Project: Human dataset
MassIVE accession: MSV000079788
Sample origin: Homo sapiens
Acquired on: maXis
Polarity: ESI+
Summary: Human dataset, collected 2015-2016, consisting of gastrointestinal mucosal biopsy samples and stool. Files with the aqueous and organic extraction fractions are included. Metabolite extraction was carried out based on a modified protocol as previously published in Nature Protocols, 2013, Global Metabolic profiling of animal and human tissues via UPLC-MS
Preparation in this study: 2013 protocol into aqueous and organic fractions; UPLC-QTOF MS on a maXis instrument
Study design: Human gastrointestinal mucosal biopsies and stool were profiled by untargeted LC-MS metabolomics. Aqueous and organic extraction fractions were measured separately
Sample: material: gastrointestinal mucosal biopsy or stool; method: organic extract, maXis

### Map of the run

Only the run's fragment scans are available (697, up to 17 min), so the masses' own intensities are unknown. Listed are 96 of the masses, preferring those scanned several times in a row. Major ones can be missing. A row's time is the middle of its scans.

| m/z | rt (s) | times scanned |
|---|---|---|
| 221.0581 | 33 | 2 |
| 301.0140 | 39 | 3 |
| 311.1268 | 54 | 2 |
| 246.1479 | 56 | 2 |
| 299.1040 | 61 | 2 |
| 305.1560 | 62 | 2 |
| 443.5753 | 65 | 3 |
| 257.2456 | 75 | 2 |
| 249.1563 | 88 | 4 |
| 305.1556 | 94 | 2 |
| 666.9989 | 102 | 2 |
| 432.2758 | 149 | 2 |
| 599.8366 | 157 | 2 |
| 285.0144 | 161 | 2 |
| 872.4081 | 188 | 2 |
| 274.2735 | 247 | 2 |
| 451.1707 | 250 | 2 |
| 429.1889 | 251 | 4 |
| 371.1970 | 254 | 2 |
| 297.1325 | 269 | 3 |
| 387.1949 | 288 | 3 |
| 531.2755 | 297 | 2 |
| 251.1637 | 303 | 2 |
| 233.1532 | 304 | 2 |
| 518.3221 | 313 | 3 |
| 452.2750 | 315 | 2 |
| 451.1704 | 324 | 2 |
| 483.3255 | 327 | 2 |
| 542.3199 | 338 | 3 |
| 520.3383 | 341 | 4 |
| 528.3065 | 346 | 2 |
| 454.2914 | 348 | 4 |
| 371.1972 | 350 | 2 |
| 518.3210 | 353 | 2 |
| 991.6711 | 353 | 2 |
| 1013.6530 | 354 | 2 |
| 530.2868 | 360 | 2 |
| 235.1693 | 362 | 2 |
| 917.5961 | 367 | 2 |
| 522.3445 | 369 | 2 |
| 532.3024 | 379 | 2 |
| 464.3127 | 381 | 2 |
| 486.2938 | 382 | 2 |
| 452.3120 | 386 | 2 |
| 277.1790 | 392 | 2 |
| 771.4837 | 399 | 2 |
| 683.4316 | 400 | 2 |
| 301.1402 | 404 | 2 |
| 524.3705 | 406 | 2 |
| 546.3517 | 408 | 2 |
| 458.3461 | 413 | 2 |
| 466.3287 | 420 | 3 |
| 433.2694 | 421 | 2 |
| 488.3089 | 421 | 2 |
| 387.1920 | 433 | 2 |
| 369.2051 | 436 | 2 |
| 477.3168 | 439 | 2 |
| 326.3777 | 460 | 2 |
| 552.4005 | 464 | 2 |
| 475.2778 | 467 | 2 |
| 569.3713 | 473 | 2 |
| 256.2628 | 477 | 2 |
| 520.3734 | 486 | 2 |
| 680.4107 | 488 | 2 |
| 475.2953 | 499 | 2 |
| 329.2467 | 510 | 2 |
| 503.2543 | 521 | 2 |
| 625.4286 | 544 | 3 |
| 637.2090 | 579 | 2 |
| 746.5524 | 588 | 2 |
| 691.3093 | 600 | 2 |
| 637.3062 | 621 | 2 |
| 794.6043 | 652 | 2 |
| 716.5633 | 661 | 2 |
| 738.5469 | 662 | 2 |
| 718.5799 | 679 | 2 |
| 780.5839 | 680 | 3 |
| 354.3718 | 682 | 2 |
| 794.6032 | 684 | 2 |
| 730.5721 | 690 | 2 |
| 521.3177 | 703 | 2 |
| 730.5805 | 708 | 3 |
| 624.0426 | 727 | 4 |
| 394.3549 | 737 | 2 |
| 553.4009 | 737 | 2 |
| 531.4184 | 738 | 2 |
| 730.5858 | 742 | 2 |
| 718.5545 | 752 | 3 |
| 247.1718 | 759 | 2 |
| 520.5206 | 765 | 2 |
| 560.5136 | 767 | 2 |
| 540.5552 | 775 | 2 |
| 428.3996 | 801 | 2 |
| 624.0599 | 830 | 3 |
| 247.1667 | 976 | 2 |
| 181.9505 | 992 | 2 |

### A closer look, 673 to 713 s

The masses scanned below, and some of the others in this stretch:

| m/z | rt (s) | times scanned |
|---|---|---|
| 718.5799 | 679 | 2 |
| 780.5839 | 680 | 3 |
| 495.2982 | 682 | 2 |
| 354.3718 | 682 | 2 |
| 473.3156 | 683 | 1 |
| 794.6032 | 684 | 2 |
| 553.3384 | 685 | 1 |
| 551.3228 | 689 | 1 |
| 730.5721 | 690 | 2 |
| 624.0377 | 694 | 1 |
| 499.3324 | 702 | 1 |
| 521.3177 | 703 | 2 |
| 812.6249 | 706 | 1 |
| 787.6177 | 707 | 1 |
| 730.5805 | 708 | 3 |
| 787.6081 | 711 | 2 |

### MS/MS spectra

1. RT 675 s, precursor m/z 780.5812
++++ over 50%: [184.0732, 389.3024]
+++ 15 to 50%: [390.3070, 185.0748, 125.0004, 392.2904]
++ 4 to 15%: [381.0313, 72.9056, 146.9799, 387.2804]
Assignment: Best ion formula, uncertain: C45H83NO7P+. A better scan would help confirm this. Confidence 0.70.
Assigned peaks:
- 125.0004: C2H6O4P+
- 184.0732: C5H15NO4P+
- 392.2904: C20H43NO4P+

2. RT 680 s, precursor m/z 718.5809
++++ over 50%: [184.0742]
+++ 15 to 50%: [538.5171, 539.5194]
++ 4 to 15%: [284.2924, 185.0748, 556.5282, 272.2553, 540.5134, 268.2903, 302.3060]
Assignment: Mass differences fit C6H10O5 to 556.5282, C6H12O6 to 538.5171.

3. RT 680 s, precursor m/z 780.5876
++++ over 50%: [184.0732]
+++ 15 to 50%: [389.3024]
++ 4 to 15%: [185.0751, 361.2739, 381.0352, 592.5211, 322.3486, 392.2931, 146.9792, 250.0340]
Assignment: C45H83NO7P+; most likely C45H82NO7P as [M+H]+. No structure assigned. Confidence 0.76. Class: Glycerophospholipids.
Assigned peaks:
- 184.0732: C5H15NO4P+
- 322.3486: C22H44N+
- 361.2739: C23H37O3+

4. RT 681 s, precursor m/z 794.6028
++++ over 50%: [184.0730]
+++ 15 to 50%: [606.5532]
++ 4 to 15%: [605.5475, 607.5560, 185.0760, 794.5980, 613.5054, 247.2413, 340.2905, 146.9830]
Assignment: Tentatively the lipid PC O-38:5 (C46H84NO7P, [M+H]+). A better scan would help confirm this. Confidence 0.70.
Assigned peaks:
- 184.0730: C5H15NO4P+
- 247.2413: C18H31+

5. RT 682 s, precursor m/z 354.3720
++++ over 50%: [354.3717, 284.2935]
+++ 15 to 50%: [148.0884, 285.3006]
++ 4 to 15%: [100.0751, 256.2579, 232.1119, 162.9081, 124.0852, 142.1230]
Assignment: Best ion formula, uncertain: C23H48NO+.

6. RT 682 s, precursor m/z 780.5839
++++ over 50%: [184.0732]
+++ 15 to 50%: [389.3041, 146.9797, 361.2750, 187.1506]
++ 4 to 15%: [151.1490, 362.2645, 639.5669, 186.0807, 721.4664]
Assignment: Best ion formula, uncertain: C45H83NO7P+. A better scan would help confirm this. Confidence 0.74.
Assigned peaks:
- 151.1490: C11H19+
- 184.0732: C5H15NO4P+
- 361.2750: C23H37O3+
- 389.3041: C25H41O3+

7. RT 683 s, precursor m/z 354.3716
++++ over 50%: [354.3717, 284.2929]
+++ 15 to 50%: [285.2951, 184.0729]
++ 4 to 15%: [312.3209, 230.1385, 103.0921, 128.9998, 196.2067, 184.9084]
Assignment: Unknown.

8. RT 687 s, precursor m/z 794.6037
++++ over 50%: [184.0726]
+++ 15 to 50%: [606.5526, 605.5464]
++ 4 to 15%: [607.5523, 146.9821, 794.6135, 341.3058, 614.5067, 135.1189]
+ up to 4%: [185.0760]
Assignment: Best ion formula, uncertain: C46H85NO7P+. This spectrum alone may not be enough to confirm it. Confidence 0.63.
Assigned peaks:
- 184.0726: C5H15NO4P+
- 341.3058: C21H41O3+
- 794.6135: C46H85NO7P+ (precursor)

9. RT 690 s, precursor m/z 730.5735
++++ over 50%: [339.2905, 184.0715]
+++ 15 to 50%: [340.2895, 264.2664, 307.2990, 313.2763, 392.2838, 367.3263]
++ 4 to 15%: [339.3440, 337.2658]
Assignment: Best ion formula, uncertain: C41H81NO7P+. Confidence 0.80. Class: Glycerophospholipids.
Assigned peaks:
- 307.2990: C21H39O+
- 313.2763: C19H37O3+
- 339.2905: C21H39O3+
- 392.2838: C23H38NO4+

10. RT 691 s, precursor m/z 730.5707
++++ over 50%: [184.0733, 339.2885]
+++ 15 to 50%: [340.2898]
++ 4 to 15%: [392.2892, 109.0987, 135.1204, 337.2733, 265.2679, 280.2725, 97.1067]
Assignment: Best ion formula, uncertain: C41H81NO7P+. Confidence 0.61. Class: Glycerophospholipids.
Assigned peaks:
- 184.0733: C5H15NO4P+
- 337.2733: C21H37O3+
- 339.2885: C21H39O3+

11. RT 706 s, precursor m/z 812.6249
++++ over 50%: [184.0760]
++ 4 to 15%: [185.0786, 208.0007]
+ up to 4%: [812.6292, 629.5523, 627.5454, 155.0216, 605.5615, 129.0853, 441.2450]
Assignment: Tentatively the lipid SM 40:5;O3 (C45H83N2O7P, [M+NH4]+). Confidence 0.53.
Assigned peaks:
- 184.0760: C12H10NO+
- 812.6292: C45H87N3O7P+ (precursor)

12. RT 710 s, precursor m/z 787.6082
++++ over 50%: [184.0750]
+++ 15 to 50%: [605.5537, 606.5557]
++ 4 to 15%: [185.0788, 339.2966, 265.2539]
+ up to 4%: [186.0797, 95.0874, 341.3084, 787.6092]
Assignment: Best ion formula, uncertain: C44H85NO8P+. What was isolated is the M+1 isotope of that ion. Confidence 0.74.

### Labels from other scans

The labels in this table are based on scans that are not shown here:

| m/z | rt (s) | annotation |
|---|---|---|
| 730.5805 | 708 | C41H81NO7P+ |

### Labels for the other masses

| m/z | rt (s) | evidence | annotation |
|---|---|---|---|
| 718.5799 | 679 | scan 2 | unknown |
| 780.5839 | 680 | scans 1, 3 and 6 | probably C45H82NO7P [M+H]+ |
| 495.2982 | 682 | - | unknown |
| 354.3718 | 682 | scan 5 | tentatively C23H48NO+ |
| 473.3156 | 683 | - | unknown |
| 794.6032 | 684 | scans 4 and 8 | tentatively PC O-38:5, C46H84NO7P [M+H]+ |
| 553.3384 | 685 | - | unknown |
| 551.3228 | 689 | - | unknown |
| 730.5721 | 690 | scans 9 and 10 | tentatively C41H81NO7P+ |
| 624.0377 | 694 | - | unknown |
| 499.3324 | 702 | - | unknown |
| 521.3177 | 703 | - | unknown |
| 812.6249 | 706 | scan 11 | tentatively SM 40:5;O3, C45H83N2O7P [M+NH4]+ |
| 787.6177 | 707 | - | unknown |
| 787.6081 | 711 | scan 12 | perhaps an isotope peak of C44H85NO8P+ |